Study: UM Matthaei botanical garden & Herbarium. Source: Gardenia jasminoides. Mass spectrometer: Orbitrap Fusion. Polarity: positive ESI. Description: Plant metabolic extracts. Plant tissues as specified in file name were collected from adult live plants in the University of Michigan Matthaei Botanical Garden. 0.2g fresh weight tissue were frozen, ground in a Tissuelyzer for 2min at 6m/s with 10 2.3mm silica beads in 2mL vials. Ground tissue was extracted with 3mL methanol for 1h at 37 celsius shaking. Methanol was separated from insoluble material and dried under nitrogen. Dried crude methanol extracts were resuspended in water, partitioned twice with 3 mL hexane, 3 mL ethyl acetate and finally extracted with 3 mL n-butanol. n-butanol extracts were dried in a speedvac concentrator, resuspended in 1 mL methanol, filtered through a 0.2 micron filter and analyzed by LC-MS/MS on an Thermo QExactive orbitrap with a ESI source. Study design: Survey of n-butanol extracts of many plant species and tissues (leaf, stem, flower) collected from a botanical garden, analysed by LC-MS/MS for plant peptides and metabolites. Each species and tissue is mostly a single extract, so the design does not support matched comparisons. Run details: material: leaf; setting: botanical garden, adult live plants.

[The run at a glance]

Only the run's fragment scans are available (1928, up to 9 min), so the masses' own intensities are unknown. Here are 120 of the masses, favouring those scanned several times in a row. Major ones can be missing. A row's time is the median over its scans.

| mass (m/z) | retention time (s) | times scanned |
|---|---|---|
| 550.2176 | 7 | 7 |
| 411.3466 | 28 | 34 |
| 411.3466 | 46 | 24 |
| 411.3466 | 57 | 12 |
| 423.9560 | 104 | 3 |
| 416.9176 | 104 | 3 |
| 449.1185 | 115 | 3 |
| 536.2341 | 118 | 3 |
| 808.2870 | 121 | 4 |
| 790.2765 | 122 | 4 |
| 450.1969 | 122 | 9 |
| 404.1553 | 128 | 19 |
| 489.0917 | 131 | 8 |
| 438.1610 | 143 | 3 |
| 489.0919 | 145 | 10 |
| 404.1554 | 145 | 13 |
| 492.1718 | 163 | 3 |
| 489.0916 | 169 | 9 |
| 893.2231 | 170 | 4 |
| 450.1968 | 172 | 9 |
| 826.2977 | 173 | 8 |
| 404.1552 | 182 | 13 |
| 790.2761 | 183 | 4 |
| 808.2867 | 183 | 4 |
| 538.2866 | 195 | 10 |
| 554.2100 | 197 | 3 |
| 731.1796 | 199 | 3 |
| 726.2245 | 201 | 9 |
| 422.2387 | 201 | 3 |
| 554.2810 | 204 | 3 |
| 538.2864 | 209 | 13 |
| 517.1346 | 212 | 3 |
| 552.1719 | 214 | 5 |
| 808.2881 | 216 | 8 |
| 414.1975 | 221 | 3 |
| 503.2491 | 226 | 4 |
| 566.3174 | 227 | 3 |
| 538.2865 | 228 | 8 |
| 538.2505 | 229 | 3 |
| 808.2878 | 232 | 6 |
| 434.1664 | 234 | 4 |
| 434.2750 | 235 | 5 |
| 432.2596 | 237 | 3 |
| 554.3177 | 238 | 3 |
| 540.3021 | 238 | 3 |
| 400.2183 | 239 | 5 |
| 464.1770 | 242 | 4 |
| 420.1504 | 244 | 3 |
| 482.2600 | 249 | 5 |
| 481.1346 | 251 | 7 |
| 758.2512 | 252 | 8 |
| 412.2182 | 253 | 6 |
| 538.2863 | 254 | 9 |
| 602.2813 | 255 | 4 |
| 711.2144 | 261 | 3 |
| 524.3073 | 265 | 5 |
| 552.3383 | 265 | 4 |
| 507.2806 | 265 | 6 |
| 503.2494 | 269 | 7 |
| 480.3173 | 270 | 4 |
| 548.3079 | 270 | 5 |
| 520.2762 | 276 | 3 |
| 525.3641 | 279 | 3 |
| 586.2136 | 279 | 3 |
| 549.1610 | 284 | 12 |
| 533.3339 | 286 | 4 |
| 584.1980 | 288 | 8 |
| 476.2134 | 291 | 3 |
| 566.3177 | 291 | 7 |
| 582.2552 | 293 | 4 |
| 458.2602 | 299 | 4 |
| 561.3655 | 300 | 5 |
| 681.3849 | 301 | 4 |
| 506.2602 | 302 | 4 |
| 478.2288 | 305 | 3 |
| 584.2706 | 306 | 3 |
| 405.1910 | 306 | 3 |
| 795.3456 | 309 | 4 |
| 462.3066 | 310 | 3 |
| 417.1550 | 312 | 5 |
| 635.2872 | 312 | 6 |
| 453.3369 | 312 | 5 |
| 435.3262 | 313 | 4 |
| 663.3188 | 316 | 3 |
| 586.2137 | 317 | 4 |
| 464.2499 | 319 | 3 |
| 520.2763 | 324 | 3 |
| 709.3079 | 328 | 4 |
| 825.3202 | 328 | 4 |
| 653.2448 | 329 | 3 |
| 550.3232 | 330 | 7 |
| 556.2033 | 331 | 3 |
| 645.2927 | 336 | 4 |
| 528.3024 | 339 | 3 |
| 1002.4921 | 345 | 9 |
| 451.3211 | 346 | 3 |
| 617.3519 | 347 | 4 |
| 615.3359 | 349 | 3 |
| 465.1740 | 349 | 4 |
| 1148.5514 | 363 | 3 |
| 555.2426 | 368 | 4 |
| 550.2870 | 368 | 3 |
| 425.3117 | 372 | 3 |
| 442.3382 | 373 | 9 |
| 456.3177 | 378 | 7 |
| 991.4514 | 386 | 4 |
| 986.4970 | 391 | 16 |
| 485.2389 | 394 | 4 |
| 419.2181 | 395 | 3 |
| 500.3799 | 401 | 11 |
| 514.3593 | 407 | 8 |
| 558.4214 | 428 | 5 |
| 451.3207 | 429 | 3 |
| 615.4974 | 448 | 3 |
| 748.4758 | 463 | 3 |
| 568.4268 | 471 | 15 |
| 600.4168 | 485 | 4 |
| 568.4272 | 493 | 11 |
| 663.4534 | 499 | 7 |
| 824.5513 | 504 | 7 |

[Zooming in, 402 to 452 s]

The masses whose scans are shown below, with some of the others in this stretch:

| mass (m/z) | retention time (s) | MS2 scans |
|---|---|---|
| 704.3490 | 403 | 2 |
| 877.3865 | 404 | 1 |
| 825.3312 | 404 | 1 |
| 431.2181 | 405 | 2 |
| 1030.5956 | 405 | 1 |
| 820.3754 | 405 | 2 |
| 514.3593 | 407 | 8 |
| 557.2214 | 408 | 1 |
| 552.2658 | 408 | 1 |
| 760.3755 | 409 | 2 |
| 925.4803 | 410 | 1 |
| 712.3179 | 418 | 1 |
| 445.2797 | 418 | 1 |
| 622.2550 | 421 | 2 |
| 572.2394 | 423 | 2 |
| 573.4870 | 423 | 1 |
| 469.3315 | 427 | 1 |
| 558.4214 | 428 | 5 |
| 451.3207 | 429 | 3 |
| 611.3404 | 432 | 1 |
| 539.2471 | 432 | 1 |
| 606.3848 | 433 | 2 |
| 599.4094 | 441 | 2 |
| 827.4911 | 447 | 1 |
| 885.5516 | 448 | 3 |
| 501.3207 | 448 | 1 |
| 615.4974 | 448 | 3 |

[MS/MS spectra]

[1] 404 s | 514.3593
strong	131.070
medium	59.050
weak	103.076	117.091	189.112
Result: Likely formula C24H48O10 ([M+NH4]+, ion C24H52NO10+). (p = 0.98).
Assigned peaks: 189.112 C9H17O4+; 131.070 C6H11O3+; 117.091 C6H13O2+; 103.076 C5H11O2+; 59.050 C3H7O+
Possible structures for C24H48O10 [M+NH4]+ (probability): CC(O)COC(C)COC(C)COC(C)COC(C)COC(C)COC(C)COC(C)C(=O)O (in silico) (16%); CC(O)COC(C)COC(C)COC(C)C(=O)OC(C)COC(C)COC(C)COC(C)CO (8%); CC(O)COC(C)COC(C)COC(C)COC(C)COC(C)COC(C)COCCC(=O)O (4%); something else (72%)

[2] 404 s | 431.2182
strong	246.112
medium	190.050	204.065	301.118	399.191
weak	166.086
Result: Likely formula C23H30N2O6 ([M+H]+, ion C23H31N2O6+). (p = 0.90).
Assigned peaks: 399.191 C22H27N2O5+; 301.118 C16H17N2O4+; 246.112 C14H16NO3+; 204.065 C11H10NO3+; 190.050 C10H8NO3+; 166.086 C9H12NO2+

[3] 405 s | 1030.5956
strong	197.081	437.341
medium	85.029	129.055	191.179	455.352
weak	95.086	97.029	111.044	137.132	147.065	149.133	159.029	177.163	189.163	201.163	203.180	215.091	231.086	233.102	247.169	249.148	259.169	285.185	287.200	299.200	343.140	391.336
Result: Likely formula C52H84O19 ([M+NH4]+, ion C52H88NO19+). (p = 0.75).
Assigned peaks: 455.352 C30H47O3+; 437.341 C30H45O2+; 391.336 C29H43+; 343.140 C16H23O8+; 299.200 C20H27O2+; 287.200 C19H27O2+; 285.185 C19H25O2+; 259.169 C17H23O2+; 249.148 C15H21O3+; 247.169 C16H23O2+; 233.102 C10H17O6+; 231.086 C10H15O6+; 215.091 C10H15O5+; 203.180 C15H23+; 201.163 C15H21+; 197.081 C10H13O4+; 191.179 C14H23+; 189.163 C14H21+; 177.163 C13H21+; 159.029 C6H7O5+; 149.133 C11H17+; 147.065 C6H11O4+; 137.132 C10H17+; 129.055 C6H9O3+; 111.044 C6H7O2+; 97.029 C5H5O2+; 95.086 C7H11+; 85.029 C4H5O2+

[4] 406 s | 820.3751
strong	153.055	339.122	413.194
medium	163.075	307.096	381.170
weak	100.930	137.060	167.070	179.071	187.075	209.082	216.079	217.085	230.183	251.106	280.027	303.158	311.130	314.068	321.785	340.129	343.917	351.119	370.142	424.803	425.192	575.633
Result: Tentative composition C41H58NO16+. (p = 0.56).
Assigned peaks: 381.170 C23H25O5+; 339.122 C20H19O5+; 307.096 C19H15O4+; 303.158 C18H23O4+; 251.106 C17H15O2+; 217.085 C13H13O3+; 209.082 C11H13O4+; 187.075 C12H11O2+; 179.071 C10H11O3+; 167.070 C9H11O3+; 163.075 C10H11O2+; 153.055 C8H9O3+; 137.060 C8H9O2+

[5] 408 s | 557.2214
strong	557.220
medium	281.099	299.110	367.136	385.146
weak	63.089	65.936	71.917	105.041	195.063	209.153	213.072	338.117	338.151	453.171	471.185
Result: [M+Na]+ of C24H38O13, probably CC(O)CC(=O)OC(C)CC(=O)OC(C)CC(=O)OC(C)CC(=O)OC(C)CC(=O)OC(C)CC(=O)O. (p = 0.79). Class: Carboxylic acids and derivatives.
Assigned peaks: 557.220 precursor; 385.146 C16H26NaO9+; 367.136 C16H24NaO8+; 338.151 C21H22O4+•; 299.110 C12H20NaO7+; 281.099 C12H18NaO6+; 213.072 C8H14NaO5+; 209.153 C13H21O2+; 195.063 C8H12NaO4+
Possible structures for C24H38O13 [M+Na]+ (probability): CC(O)CC(=O)OC(C)CC(=O)OC(C)CC(=O)OC(C)CC(=O)OC(C)CC(=O)OC(C)CC(=O)O (79%); something else (21%)

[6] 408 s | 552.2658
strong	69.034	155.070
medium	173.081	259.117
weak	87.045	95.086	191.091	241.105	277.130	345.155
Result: Appears at about the same time as scan 5, and the two masses fit one molecule, C24H38O13, as [M+Na]+ there and [M+NH4]+ here. [M+NH4]+ of C24H38O13, probably CC(O)CC(=O)OC(C)CC(=O)OC(C)CC(=O)OC(C)CC(=O)OC(C)CC(=O)OC(C)CC(=O)O. (p = 0.78).
Assigned peaks: 345.155 C16H25O8+; 259.117 C12H19O6+; 191.091 C8H15O5+; 173.081 C8H13O4+; 155.070 C8H11O3+; 95.086 C7H11+; 87.045 C4H7O2+; 69.034 C4H5O+
Possible structures for C24H38O13 [M+NH4]+ (probability): CC(O)CC(=O)OC(C)CC(=O)OC(C)CC(=O)OC(C)CC(=O)OC(C)CC(=O)OC(C)CC(=O)O (78%); something else (22%)

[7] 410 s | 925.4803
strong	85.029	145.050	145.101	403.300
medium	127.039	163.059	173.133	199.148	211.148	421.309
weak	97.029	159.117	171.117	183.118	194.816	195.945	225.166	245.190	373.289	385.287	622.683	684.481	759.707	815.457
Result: Tentative composition C47H73O18+. (p = 0.75).
Assigned peaks: 815.457 C45H67O13+; 403.300 C29H39O+; 373.289 C28H37+; 245.190 C17H25O+; 211.148 C16H19+; 199.148 C15H19+; 173.133 C13H17+; 171.117 C13H15+; 163.059 C6H11O5+; 159.117 C12H15+; 145.101 C11H13+; 145.050 C6H9O4+; 127.039 C6H7O3+; 97.029 C5H5O2+; 85.029 C4H5O2+

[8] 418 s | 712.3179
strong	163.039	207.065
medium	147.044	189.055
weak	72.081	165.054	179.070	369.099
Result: Tentative formulas, best first: C34H50NO15+ 0.63. If right, neutral C34H46O15, [M+NH4]+. Under C34H50NO15+: fragment formulas: 207.065 C11H11O4+, 189.055 C11H9O3+, 179.070 C10H11O3+, 165.054 C9H9O3+, 163.039 C9H7O3+, 147.044 C9H7O2+. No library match.

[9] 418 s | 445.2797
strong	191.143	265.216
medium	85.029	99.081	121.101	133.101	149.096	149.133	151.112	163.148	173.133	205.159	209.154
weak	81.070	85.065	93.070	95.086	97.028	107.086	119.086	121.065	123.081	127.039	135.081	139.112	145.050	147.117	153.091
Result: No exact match. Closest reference: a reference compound, CC(=O)CCC1=C(C)C(OC2OC(CO)C(O)C(O)C2O)C(O)CC1(C)C ([M+H]+ 389.2170), shifted by +56.0626 (+C4H8). 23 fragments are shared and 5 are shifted. Likely C23H40O8, observed as [M+H]+. The link is tentative.
Assigned peaks: 265.216 C17H29O2+; 209.154 C13H21O2+; 205.159 C14H21O+; 191.143 C13H19O+; 173.133 C13H17+; 163.148 C12H19+; 153.091 C9H13O2+; 151.112 C10H15O+; 149.133 C11H17+; 149.096 C10H13O+; 147.117 C11H15+; 139.112 C9H15O+; 135.081 C9H11O+; 133.101 C10H13+; 127.039 C6H7O3+; 123.081 C8H11O+; 121.101 C9H13+; 121.065 C8H9O+; 119.086 C9H11+; 107.086 C8H11+; 99.081 C6H11O+; 97.028 C5H5O2+; 95.086 C7H11+; 93.070 C7H9+; 85.029 C4H5O2+; 81.070 C6H9+

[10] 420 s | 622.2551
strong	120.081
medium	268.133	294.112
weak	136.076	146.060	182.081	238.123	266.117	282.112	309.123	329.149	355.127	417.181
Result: Low-mass fragments fit 120.081 C8H10N+. Commonly read as 120.081 (phenylalanine immonium), though other structures fit. Tentative formulas, best first: C36H36N3O7+ 0.21. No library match.

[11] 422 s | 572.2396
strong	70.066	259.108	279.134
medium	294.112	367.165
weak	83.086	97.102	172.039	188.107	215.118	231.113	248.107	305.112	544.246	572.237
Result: Likely formula C32H33N3O7 ([M+H]+, ion C32H34N3O7+). (p = 0.75).
Assigned peaks: 572.237 precursor; 544.246 C31H34N3O6+; 367.165 C21H23N2O4+; 294.112 C18H16NO3+; 279.134 C14H19N2O4+; 259.108 C14H15N2O3+; 248.107 C17H14NO+; 231.113 C13H15N2O2+; 215.118 C13H15N2O+; 188.107 C12H14NO+; 172.039 C10H6NO2+; 97.102 C7H13+; 83.086 C6H11+; 70.066 C4H8N+

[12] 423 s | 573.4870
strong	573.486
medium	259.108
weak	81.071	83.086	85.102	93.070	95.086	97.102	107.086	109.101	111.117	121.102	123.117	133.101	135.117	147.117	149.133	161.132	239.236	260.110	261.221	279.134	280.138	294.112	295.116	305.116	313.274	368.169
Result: Composition C37H65O4+; not identified further. (p = 0.90). Class: Glycerolipids. This scan alone may not settle the call.
Assigned peaks: 573.486 precursor; 313.274 C19H37O3+; 261.221 C18H29O+; 239.236 C16H31O+; 161.132 C12H17+; 149.133 C11H17+; 147.117 C11H15+; 135.117 C10H15+; 133.101 C10H13+; 123.117 C9H15+; 121.102 C9H13+; 111.117 C8H15+; 109.101 C8H13+; 107.086 C8H11+; 97.102 C7H13+; 95.086 C7H11+; 93.070 C7H9+; 85.102 C6H13+; 83.086 C6H11+; 81.071 C6H9+

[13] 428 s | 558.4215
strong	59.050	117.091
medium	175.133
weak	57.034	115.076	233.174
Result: [M+NH4]+ of C27H56O10: PPG (9), CC(O)COC(C)COC(C)COC(C)COC(C)COC(C)COC(C)COC(C)COC(C)CO. (p = 0.97).
Assigned peaks: 233.174 C12H25O4+; 175.133 C9H19O3+; 117.091 C6H13O2+; 115.076 C6H11O2+; 59.050 C3H7O+; 57.034 C3H5O+
Possible structures for C27H56O10 [M+NH4]+ (probability): PPG (9), CC(O)COC(C)COC(C)COC(C)COC(C)COC(C)COC(C)COC(C)COC(C)CO (97%); something else (3%)

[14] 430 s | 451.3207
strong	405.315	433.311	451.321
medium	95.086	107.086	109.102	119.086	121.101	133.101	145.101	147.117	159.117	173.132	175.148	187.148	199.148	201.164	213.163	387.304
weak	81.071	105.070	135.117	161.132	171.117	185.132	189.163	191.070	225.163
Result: Level 3: C30H42O3 | [M+H]+ | Dysolenticin B or isomer | CC(C)=CC1C=C(C2CCC3(C)C4=CCC5C(C)(C)C(=O)CCC5(C)C4CCC23C)C(=O)O1.
Assigned peaks: 451.321 precursor; 433.311 C30H41O2+; 405.315 C29H41O+; 387.304 C29H39+; 225.163 C17H21+; 213.163 C16H21+; 201.164 C15H21+; 199.148 C15H19+; 189.163 C14H21+; 187.148 C14H19+; 185.132 C14H17+; 175.148 C13H19+; 173.132 C13H17+; 171.117 C13H15+; 161.132 C12H17+; 159.117 C12H15+; 147.117 C11H15+; 145.101 C11H13+; 135.117 C10H15+; 133.101 C10H13+; 121.101 C9H13+; 119.086 C9H11+; 107.086 C8H11+

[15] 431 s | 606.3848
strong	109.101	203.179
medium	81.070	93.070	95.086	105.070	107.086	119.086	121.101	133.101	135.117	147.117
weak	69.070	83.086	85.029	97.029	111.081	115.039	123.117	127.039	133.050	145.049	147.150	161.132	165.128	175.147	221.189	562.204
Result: Tentative composition C30H56NO11+. (p = 0.51).
Assigned peaks: 203.179 C15H23+; 175.147 C13H19+; 165.128 C11H17O+; 161.132 C12H17+; 147.117 C11H15+; 145.049 C6H9O4+; 135.117 C10H15+; 133.101 C10H13+; 133.050 C5H9O4+; 127.039 C6H7O3+; 123.117 C9H15+; 121.101 C9H13+; 119.086 C9H11+; 115.039 C5H7O3+; 111.081 C7H11O+; 109.101 C8H13+; 107.086 C8H11+; 105.070 C8H9+; 97.029 C5H5O2+; 95.086 C7H11+; 93.070 C7H9+; 85.029 C4H5O2+; 83.086 C6H11+; 81.070 C6H9+; 69.070 C5H9+

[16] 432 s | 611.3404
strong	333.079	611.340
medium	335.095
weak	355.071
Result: Tentative formulas, best first: C36H51O6S+ 0.61. If right, neutral C36H50O6S, [M+H]+. Under C36H51O6S+: fragments: 335.095 C17H19O5S+, 333.079 C17H17O5S+. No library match.

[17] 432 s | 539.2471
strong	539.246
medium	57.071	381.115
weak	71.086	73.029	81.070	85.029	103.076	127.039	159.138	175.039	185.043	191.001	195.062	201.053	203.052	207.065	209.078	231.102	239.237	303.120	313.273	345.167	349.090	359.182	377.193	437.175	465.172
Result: Tentative composition C25H40NaO11+. (p = 0.71).
Assigned peaks: 539.246 precursor; 465.172 C21H30NaO10+; 381.115 C16H22NaO9+; 377.193 C19H30NaO6+; 359.182 C19H28NaO5+; 349.090 C15H18NaO8+; 345.167 C18H26NaO5+; 313.273 C19H37O3+; 303.120 C15H20NaO5+; 239.237 C16H31O+; 231.102 C14H15O3+; 209.078 C9H14NaO4+; 207.065 C11H11O4+; 203.052 C6H12NaO6+; 201.053 C10H10NaO3+; 195.062 C8H12NaO4+; 185.043 C6H10NaO5+; 175.039 C10H7O3+; 159.138 C9H19O2+; 127.039 C6H7O3+; 103.076 C5H11O2+; 85.029 C4H5O2+; 81.070 C6H9+; 73.029 C3H5O2+; 71.086 C5H11+; 57.071 C4H9+

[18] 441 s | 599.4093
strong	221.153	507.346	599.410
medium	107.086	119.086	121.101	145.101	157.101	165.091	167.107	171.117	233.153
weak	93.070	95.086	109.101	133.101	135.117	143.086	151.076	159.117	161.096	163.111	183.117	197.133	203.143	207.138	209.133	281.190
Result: Composition C40H55O4+; not identified further. (p = 0.99).
Assigned peaks: 599.410 precursor; 507.346 C33H47O4+; 281.190 C20H25O+; 233.153 C15H21O2+; 221.153 C14H21O2+; 209.133 C16H17+; 207.138 C13H19O2+; 203.143 C14H19O+; 197.133 C15H17+; 183.117 C14H15+; 171.117 C13H15+; 167.107 C10H15O2+; 165.091 C10H13O2+; 163.111 C11H15O+; 161.096 C11H13O+; 159.117 C12H15+; 157.101 C12H13+; 151.076 C9H11O2+; 145.101 C11H13+; 143.086 C11H11+; 135.117 C10H15+; 133.101 C10H13+; 121.101 C9H13+; 119.086 C9H11+; 109.101 C8H13+; 107.086 C8H11+; 95.086 C7H11+; 93.070 C7H9+

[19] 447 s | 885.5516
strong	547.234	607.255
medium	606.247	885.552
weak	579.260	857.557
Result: [M+H]+ of C55H72N4O6; a weak lead is Pheophytin-b, C=Cc1c(C)c2cc3nc(c4c5[nH]c(cc6nc(cc1[nH]2)C(C=O)=C6CC)c(C)c5C(=O)C4C(=O)OC)C(CCC(=O)OCC=C(C)CCCC(C)CCCC(C)CCCC(C)C)C3C or something close to it. (p = 0.67).
Assigned peaks: 885.552 precursor; 857.557 C54H73N4O5+; 607.255 C35H35N4O6+; 606.247 C35H34N4O6+•; 579.260 C34H35N4O5+; 547.234 C33H31N4O4+

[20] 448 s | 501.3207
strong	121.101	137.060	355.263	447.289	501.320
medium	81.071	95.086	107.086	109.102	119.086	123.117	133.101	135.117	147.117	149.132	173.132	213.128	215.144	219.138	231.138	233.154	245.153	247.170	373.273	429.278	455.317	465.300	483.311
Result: Composition C30H45O6+; not identified further. (p = 0.99).
Assigned peaks: 501.320 precursor; 483.311 C30H43O5+; 465.300 C30H41O4+; 447.289 C30H39O3+; 429.278 C30H37O2+; 373.273 C24H37O3+; 355.263 C24H35O2+; 247.170 C16H23O2+; 245.153 C16H21O2+; 233.154 C15H21O2+; 231.138 C15H19O2+; 219.138 C14H19O2+; 215.144 C15H19O+; 213.128 C15H17O+; 173.132 C13H17+; 149.132 C11H17+; 147.117 C11H15+; 137.060 C8H9O2+; 135.117 C10H15+; 133.101 C10H13+; 123.117 C9H15+; 121.101 C9H13+; 119.086 C9H11+; 109.102 C8H13+; 107.086 C8H11+; 95.086 C7H11+; 81.071 C6H9+

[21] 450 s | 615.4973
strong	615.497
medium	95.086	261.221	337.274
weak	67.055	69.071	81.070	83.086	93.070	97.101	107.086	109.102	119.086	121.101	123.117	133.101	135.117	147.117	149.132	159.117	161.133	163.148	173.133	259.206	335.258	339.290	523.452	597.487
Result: Likely formula C39H66O5 ([M+H]+, ion C39H67O5+). (p = 0.96).
Assigned peaks: 615.497 precursor; 597.487 C39H65O4+; 523.452 C36H59O2+; 339.290 C21H39O3+; 337.274 C21H37O3+; 335.258 C21H35O3+; 261.221 C18H29O+; 259.206 C18H27O+; 173.133 C13H17+; 163.148 C12H19+; 161.133 C12H17+; 159.117 C12H15+; 149.132 C11H17+; 147.117 C11H15+; 135.117 C10H15+; 133.101 C10H13+; 123.117 C9H15+; 121.101 C9H13+; 119.086 C9H11+; 109.102 C8H13+; 107.086 C8H11+; 97.101 C7H13+; 95.086 C7H11+; 93.070 C7H9+; 83.086 C6H11+; 81.070 C6H9+; 69.071 C5H9+; 67.055 C5H7+

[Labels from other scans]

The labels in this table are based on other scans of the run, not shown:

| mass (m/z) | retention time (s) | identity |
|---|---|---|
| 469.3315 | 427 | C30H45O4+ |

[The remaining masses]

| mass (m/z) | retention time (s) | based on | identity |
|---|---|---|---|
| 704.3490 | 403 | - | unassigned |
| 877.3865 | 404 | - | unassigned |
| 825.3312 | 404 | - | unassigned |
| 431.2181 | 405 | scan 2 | probably C23H30N2O6 [M+H]+ |
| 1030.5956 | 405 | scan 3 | probably C52H84O19 [M+NH4]+ |
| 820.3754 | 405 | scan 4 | tentatively C41H58NO16+ |
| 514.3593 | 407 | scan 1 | probably C24H48O10 [M+NH4]+ |
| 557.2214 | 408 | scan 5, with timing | probably [M+Na]+ of the molecule that gives 552.2658 (C24H38O13), usually a lab contaminant |
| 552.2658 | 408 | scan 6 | likely CC(O)CC(=O)OC(C)CC(=O)OC(C)CC(=O)OC(C)CC(=O)OC(C)CC(=O)OC(C)CC(=O)O, C24H38O13 [M+NH4]+, usually a lab contaminant |
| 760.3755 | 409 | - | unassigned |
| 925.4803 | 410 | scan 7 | tentatively C47H73O18+ |
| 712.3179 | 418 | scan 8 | unassigned |
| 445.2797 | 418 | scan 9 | probably C23H40O8 [M+H]+ |
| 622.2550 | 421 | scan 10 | unassigned |
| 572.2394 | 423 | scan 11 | probably C32H33N3O7 [M+H]+ |
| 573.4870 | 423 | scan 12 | probably C37H65O4+ |
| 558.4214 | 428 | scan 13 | PPG (9), C27H56O10 [M+NH4]+, usually a lab contaminant |
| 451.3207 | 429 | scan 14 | tentatively Dysolenticin B or an isomer, C30H42O3 [M+H]+ |
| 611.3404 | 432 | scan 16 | unassigned |
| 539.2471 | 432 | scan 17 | tentatively C25H40NaO11+ |
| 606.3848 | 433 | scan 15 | tentatively C30H56NO11+ |
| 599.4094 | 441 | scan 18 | C40H55O4+ |
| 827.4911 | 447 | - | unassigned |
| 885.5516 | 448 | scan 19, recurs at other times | tentatively Pheophytin-b or an isomer, C55H72N4O6 [M+H]+ (perhaps background, or a peak's tail) |
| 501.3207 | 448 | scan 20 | C30H45O6+ |
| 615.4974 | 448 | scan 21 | probably C39H66O5 [M+H]+ |

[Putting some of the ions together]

- At 408 s, 2 masses probably come from one molecule, likely CC(O)CC(=O)OC(C)CC(=O)OC(C)CC(=O)OC(C)CC(=O)OC(C)CC(=O)OC(C)CC(=O)O (C24H38O13), usually a lab contaminant: 552.2658 [M+NH4]+ and 557.2214 [M+Na]+.